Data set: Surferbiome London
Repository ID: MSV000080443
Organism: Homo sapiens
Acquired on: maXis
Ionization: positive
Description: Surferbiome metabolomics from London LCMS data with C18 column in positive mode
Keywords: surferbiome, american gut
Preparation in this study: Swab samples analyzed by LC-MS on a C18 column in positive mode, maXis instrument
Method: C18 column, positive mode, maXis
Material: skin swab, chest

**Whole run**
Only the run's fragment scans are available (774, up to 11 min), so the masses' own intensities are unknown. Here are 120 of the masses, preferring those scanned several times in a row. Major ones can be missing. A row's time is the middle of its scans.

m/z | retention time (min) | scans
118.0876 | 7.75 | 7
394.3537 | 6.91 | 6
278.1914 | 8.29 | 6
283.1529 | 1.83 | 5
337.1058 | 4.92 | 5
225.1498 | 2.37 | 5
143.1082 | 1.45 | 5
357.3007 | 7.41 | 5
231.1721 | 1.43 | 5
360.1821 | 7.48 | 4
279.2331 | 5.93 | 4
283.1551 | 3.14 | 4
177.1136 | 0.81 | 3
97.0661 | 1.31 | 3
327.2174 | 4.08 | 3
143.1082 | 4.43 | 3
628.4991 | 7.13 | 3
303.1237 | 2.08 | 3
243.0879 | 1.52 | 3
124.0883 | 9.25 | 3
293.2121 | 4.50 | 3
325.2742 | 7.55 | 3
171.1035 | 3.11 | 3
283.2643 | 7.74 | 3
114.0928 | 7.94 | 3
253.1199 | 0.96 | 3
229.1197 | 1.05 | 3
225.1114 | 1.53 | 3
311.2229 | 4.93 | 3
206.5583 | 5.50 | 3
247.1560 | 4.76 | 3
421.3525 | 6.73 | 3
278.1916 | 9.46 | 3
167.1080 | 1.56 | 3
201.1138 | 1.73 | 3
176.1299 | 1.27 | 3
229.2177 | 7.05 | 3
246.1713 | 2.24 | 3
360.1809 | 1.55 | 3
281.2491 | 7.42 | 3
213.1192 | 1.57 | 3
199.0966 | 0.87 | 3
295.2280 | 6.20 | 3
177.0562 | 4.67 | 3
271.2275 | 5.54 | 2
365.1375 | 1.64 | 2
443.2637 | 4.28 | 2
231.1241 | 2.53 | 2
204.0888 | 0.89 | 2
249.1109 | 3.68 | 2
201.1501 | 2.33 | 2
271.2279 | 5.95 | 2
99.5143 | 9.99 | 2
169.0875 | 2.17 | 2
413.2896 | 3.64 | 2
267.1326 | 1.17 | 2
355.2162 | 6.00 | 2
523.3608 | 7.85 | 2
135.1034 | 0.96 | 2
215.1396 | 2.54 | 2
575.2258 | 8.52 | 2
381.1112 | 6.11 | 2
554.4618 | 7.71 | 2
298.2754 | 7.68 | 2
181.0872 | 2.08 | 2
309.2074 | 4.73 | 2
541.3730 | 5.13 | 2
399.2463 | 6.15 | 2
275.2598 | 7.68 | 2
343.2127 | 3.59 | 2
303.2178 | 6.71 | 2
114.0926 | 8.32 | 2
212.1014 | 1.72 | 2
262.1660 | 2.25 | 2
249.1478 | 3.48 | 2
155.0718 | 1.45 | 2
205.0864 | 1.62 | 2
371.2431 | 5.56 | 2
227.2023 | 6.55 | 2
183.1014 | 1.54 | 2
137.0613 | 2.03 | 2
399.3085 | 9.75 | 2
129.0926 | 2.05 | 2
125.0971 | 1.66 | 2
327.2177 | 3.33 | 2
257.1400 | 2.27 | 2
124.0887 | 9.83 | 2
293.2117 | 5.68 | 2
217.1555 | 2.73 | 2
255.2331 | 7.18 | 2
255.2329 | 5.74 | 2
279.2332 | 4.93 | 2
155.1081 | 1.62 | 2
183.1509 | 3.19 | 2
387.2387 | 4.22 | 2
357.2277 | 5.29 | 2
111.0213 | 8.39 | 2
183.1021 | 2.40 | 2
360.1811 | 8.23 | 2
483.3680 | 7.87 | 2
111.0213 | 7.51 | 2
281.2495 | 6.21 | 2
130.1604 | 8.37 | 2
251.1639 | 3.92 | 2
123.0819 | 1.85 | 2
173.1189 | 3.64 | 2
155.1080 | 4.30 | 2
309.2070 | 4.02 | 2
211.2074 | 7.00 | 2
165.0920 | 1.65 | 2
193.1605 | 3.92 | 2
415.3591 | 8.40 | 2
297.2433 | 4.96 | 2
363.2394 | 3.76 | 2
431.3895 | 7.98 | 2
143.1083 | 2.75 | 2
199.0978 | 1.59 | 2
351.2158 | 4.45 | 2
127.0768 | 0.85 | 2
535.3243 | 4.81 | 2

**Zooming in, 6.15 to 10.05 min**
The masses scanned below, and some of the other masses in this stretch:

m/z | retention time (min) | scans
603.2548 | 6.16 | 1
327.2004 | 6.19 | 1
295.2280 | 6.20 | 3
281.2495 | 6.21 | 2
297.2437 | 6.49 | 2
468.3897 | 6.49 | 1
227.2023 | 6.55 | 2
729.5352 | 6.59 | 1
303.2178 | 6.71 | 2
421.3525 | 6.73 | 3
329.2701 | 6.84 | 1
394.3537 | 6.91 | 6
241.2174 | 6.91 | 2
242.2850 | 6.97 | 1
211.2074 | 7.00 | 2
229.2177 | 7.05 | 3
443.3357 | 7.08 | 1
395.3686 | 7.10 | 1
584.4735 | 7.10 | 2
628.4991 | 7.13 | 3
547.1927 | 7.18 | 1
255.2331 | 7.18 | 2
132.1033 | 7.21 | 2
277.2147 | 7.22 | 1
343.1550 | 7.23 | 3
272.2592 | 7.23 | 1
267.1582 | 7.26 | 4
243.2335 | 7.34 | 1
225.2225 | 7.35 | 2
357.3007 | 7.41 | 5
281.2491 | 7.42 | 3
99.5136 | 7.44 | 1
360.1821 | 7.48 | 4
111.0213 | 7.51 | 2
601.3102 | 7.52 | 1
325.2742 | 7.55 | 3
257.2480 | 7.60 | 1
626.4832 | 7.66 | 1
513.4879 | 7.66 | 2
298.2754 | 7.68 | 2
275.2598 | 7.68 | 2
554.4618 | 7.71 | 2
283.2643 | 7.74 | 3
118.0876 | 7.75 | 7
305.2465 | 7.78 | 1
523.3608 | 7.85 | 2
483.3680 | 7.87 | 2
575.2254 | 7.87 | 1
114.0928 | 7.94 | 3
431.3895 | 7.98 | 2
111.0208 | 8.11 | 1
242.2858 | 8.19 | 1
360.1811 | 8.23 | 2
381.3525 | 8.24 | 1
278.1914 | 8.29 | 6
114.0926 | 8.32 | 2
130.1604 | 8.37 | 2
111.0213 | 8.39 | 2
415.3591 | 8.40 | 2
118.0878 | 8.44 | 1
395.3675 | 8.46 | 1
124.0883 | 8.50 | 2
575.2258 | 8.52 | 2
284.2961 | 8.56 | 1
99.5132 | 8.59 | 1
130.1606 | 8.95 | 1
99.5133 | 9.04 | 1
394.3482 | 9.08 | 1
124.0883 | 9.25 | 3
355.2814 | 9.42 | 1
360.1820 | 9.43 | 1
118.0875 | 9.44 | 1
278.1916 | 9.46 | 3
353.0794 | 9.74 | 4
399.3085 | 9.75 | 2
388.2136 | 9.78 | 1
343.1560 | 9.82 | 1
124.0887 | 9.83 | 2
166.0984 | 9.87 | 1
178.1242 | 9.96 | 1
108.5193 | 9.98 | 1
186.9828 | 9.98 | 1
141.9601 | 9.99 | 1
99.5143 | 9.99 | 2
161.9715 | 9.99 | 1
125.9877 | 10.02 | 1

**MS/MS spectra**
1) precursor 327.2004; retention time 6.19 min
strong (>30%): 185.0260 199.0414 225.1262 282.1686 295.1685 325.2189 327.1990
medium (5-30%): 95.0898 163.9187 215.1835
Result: Best ion formula, uncertain: C14H31O8+. This spectrum alone may not be enough to confirm it. Much of the strong signal is not assigned to this ion.

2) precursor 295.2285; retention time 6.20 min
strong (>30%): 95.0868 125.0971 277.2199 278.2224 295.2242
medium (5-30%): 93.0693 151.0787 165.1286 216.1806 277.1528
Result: Composition C18H31O3+; not identified further. A better scan would help confirm this. Much of the strong signal is not assigned to this ion.

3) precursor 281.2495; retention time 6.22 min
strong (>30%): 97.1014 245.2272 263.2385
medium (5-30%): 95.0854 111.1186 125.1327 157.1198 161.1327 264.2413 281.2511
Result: Composition C18H33O2+; not identified further. A better scan would help confirm this.

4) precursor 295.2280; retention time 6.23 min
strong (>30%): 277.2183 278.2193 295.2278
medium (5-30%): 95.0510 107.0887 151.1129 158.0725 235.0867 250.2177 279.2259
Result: Best ion formula, uncertain: C18H31O3+.

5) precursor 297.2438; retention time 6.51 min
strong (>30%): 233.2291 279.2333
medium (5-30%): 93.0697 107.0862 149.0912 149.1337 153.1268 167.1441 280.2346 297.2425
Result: Composition C18H33O3+; not identified further.

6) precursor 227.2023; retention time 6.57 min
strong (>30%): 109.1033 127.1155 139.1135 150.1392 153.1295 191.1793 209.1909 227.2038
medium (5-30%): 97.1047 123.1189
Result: Composition C14H27O2+; not identified further. A better scan would help confirm this. Much of the strong signal is not assigned to this ion.

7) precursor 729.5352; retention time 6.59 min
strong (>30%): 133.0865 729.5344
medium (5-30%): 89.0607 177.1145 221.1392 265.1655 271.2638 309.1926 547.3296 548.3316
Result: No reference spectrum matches. No confident formula.

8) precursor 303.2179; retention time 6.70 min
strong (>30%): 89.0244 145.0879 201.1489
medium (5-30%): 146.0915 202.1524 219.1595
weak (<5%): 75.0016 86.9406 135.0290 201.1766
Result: Best ion formula, uncertain: C16H31O5+. A better scan would help confirm this. Much of the strong signal is not assigned to this ion.

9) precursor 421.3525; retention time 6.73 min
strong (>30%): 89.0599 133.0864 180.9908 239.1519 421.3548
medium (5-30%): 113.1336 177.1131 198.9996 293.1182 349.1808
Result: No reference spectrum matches. No confident formula. Low-mass fragments fit 133.0864 C6H13O3+, 89.0599 C4H9O2+.

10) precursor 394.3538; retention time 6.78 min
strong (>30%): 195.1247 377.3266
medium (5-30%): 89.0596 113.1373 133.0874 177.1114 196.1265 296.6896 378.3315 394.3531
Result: Ion C21H48NO5+, likely [M+NH4]+ of C21H44O5; structure open. Confidence 0.90. Class: Organooxygen compounds. A better scan would help confirm this.
Possible structures for C21H44O5 [M+NH4]+ (probability): 2-[2-[2-(2-tridecoxyethoxy)ethoxy]ethoxy]ethanol, CCCCCCCCCCCCCOCCOCCOCCOCCO, p=0.21; 2-[2-[2-[2-(11-methyldodecoxy)ethoxy]ethoxy]ethoxy]ethanol, CC(C)CCCCCCCCCCOCCOCCOCCOCCO, p=0.09; CCCCCCCCCC(C)CCOCCOCCOCCOCCO (in silico), p=0.03; something else, p=0.67
Annotated peaks: 394.3531: C21H48NO5+ (precursor); 377.3266: C21H45O5+ loss of NH3

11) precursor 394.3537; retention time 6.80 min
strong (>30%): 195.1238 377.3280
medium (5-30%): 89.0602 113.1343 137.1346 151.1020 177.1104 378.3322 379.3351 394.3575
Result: Best ion formula, uncertain: C21H48NO5+. This spectrum alone may not be enough to confirm it.

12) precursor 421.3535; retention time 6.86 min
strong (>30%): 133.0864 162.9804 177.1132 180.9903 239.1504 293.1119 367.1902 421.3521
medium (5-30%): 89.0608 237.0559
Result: Best ion formula, uncertain: C23H49O6+. A better scan would help confirm this. Much of the strong signal is not assigned to this ion.

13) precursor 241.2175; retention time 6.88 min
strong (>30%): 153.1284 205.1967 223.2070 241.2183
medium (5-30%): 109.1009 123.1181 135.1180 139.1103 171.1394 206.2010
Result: Best ion formula, uncertain: C15H29O2+. A better scan would help confirm this.

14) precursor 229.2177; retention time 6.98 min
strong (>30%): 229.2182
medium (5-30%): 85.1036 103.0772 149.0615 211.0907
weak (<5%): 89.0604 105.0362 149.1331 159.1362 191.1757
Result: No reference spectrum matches. No confident formula.

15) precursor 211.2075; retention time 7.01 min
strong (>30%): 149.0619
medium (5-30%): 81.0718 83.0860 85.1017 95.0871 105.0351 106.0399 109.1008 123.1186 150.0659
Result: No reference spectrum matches. No confident formula. Low-mass fragments fit 85.1017 C6H13+, 83.0860 C6H11+.

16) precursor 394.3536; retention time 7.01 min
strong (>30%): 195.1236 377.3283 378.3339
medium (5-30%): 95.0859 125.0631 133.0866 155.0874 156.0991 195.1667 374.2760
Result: Best ion formula, uncertain: C21H48NO5+. A better scan would help confirm this.

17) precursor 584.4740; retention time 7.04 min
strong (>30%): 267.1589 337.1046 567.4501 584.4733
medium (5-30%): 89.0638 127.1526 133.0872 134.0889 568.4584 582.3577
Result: Best ion formula, uncertain: C30H66NO9+.

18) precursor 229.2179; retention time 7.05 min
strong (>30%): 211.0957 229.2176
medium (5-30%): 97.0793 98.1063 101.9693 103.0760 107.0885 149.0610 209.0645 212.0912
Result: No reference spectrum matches. No confident formula.

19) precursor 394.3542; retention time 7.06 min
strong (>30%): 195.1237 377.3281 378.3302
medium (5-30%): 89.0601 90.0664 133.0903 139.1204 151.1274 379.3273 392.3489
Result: Best ion formula, uncertain: C21H48NO5+. A better scan would help confirm this.

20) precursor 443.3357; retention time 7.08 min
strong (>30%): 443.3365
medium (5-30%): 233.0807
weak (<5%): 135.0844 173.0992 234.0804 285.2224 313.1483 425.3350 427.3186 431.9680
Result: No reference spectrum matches. No confident formula.

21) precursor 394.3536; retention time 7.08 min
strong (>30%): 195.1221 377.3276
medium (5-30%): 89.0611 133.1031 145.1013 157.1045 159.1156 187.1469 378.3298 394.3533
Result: Composition C21H48NO5+; not identified further. A better scan would help confirm this.

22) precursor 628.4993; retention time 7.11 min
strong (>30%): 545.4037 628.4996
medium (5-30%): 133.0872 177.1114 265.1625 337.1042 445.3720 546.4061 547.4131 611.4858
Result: Best ion formula, uncertain: C32H70NO10+. This spectrum alone may not be enough to confirm it.

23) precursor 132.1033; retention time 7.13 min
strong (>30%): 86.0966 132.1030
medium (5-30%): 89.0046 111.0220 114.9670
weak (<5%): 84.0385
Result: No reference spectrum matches. No confident formula. Precursor loses CH2O2 to 86.0966. Low-mass fragments fit 86.0966 C5H12N+.

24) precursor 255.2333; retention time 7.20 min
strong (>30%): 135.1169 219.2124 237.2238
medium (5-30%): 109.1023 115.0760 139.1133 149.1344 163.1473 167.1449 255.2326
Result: Composition C16H31O2+; not identified further. A better scan would help confirm this.

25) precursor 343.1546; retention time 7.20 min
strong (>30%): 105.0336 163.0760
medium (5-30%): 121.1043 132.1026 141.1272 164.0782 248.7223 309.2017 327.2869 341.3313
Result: Composition C20H23O5+; not identified further.

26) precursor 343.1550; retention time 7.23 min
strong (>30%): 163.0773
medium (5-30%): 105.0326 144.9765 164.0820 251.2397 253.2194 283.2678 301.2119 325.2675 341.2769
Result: Composition C20H23O5+; not identified further. Much of the strong signal is not assigned to this ion.

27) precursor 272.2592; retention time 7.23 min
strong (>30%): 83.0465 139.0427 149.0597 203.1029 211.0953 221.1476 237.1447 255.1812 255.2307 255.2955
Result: Composition C16H34NO2+; not identified further. Much of the strong signal is not assigned to this ion.

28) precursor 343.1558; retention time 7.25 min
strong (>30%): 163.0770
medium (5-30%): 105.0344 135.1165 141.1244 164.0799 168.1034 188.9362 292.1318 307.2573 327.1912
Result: Best ion formula, uncertain: C20H23O5+. Much of the strong signal is not assigned to this ion.

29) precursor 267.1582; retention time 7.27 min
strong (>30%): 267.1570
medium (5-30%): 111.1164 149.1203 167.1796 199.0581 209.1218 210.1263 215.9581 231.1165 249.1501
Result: Best ion formula, uncertain: C15H23O4+. This spectrum alone may not be enough to confirm it.

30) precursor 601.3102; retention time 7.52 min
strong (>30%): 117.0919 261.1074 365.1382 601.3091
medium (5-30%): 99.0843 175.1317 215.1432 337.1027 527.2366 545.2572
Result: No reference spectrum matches. No confident formula.

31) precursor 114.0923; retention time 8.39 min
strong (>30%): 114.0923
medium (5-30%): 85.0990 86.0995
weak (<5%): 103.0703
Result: Best ion formula, uncertain: C6H12NO+. Another ion of the same compound would help confirm this.

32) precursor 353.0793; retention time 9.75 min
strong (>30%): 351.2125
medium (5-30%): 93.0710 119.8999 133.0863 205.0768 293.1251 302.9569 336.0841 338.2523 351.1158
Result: Best ion formula, uncertain: C18H18KO5+. Another ion of the same compound would help confirm this. Much of the strong signal is not assigned to this ion.

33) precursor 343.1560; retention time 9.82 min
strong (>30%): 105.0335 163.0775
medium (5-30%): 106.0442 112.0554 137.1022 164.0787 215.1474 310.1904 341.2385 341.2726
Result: Composition C20H23O5+; not identified further. A better scan would help confirm this. Much of the strong signal is not assigned to this ion.

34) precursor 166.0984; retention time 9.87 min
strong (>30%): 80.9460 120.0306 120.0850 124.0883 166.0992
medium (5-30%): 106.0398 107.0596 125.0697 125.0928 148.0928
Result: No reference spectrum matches. No confident formula. Precursor loses C2H2O to 124.0883. Low-mass fragments fit 107.0596 C6H7N2+.

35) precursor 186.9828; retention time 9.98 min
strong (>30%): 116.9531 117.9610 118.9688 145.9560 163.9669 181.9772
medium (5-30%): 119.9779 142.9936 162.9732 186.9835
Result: Reads as inorganic or metal-containing ion. Confidence 0.80.

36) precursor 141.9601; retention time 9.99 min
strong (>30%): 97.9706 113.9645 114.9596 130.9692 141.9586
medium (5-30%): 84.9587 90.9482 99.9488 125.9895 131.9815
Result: Reads as inorganic or metal-containing ion. Confidence 0.65.

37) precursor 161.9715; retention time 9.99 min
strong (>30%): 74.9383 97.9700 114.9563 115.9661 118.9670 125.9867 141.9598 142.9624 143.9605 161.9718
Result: Reads as inorganic or metal-containing ion. Confidence 0.65.

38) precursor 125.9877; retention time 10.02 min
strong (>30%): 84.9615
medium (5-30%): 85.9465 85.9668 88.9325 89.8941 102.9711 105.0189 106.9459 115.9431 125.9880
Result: Reads as inorganic or metal-containing ion. Confidence 0.65.

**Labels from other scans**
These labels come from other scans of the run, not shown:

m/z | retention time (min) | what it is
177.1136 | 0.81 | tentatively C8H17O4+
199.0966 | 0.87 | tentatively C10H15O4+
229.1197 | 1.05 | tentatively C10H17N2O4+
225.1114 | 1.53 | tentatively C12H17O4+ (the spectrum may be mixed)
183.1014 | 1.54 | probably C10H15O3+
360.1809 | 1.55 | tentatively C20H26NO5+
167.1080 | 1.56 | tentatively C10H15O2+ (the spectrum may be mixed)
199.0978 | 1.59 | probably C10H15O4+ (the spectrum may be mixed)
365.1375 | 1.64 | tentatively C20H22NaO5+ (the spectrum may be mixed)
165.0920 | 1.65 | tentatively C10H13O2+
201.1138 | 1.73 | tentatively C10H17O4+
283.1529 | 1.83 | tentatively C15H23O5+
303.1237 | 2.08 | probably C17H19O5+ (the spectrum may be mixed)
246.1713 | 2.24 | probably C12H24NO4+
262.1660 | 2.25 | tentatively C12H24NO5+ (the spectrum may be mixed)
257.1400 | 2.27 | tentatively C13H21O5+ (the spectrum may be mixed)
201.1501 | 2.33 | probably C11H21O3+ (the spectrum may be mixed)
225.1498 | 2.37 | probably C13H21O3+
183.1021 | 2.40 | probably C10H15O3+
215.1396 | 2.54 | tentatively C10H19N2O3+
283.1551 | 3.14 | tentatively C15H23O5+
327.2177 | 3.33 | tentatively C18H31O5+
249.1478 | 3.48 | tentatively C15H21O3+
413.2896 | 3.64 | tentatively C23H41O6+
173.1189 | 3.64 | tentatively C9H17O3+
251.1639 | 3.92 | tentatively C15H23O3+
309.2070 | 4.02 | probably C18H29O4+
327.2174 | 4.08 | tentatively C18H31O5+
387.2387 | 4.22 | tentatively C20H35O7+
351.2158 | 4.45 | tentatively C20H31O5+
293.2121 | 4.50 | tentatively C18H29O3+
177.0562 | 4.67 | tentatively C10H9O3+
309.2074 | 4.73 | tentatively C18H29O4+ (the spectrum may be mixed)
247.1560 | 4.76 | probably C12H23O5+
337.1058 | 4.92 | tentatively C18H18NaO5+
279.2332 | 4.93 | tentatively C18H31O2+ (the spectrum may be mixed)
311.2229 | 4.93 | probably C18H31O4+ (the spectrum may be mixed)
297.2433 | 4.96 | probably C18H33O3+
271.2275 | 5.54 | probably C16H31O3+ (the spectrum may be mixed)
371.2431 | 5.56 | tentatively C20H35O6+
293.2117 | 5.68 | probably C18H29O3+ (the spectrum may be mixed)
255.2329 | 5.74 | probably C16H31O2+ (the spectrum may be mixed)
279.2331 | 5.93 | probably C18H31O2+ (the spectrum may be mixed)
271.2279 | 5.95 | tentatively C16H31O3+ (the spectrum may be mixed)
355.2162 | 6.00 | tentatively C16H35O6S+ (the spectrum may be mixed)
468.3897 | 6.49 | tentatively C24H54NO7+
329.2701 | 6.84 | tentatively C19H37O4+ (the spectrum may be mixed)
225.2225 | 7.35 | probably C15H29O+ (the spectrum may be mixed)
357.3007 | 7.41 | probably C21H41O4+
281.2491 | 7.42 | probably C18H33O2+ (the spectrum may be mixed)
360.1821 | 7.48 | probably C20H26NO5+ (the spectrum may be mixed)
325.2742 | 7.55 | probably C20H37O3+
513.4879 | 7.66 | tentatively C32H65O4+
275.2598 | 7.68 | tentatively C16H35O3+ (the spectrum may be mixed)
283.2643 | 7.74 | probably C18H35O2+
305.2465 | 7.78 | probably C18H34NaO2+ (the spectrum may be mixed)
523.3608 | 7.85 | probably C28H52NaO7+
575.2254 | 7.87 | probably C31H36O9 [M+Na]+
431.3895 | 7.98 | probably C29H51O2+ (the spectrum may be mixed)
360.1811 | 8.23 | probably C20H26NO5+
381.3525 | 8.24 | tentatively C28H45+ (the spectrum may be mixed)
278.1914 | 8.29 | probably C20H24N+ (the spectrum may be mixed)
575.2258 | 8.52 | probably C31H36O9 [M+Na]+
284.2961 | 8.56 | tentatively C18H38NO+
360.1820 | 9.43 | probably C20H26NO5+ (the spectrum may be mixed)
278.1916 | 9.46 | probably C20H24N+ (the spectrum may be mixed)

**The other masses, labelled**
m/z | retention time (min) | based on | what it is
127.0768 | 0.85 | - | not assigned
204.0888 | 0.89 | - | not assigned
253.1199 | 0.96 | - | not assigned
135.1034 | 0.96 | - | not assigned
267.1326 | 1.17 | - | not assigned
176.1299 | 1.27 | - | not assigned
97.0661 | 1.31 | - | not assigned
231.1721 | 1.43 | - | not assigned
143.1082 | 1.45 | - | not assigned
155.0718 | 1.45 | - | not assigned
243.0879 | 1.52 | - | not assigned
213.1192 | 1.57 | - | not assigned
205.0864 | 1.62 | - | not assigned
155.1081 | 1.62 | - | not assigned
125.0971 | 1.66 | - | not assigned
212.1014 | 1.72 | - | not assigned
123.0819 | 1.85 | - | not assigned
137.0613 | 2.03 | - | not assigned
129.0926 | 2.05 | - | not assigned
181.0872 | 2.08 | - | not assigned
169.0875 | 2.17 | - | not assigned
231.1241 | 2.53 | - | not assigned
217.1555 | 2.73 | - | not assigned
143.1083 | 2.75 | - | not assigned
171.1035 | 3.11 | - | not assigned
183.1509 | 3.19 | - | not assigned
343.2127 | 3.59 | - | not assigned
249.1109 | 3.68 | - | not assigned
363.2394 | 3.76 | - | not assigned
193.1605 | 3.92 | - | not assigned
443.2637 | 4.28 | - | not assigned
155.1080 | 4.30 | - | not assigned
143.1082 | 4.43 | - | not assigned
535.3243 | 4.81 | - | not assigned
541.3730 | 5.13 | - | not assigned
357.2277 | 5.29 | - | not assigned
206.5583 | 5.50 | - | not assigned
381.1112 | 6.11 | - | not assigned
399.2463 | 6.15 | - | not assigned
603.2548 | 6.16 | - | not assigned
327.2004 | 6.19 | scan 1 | tentatively C14H31O8+ (the spectrum may be mixed)
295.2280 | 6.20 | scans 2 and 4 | probably C18H31O3+ (the spectrum may be mixed)
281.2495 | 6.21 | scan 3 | probably C18H33O2+
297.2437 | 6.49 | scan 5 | probably C18H33O3+
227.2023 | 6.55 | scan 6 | probably C14H27O2+ (the spectrum may be mixed)
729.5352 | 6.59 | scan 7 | not assigned
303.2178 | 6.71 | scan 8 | tentatively C16H31O5+ (the spectrum may be mixed)
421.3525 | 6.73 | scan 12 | tentatively C23H49O6+ (the spectrum may be mixed)
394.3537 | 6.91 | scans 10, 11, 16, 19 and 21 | probably C21H44O5 [M+NH4]+
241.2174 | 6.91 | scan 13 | tentatively C15H29O2+
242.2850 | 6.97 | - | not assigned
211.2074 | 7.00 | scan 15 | not assigned
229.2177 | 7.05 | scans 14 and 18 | not assigned
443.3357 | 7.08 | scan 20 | not assigned
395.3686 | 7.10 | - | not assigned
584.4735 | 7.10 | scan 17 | tentatively C30H66NO9+
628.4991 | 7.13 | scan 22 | tentatively C32H70NO10+
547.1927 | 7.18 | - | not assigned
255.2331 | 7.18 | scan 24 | probably C16H31O2+
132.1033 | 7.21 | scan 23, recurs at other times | not assigned (perhaps background, or a peak's tail)
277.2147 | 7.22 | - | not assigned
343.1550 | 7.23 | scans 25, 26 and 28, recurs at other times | probably C20H23O5+ (perhaps background, or a peak's tail)
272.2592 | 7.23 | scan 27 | probably C16H34NO2+ (the spectrum may be mixed)
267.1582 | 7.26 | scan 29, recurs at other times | tentatively C15H23O4+ (perhaps background, or a peak's tail)
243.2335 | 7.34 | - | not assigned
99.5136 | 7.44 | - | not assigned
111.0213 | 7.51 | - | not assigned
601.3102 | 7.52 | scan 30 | not assigned
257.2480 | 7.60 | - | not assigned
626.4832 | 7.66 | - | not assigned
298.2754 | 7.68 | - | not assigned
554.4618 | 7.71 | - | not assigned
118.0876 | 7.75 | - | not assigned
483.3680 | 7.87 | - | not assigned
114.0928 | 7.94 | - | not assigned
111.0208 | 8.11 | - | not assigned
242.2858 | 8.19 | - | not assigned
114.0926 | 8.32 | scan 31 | tentatively C6H12NO+
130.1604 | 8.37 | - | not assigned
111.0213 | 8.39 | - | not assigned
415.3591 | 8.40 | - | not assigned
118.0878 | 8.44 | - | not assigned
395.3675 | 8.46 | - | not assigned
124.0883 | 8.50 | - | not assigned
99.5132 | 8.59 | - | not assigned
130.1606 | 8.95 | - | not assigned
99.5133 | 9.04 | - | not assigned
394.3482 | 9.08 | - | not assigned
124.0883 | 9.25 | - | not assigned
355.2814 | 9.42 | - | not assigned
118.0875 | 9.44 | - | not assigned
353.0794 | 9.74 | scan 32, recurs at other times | tentatively C18H18KO5+ (the spectrum may be mixed) (perhaps background, or a peak's tail)
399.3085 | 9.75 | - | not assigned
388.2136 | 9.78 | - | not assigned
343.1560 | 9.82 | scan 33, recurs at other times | probably C20H23O5+ (the spectrum may be mixed) (perhaps background, or a peak's tail)
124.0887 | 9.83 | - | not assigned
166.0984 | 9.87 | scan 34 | not assigned
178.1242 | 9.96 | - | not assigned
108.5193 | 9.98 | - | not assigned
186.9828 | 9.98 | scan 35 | probably an inorganic or metal-containing ion
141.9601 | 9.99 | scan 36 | probably an inorganic or metal-containing ion
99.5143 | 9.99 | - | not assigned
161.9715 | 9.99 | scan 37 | probably an inorganic or metal-containing ion
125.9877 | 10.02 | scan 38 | probably an inorganic or metal-containing ion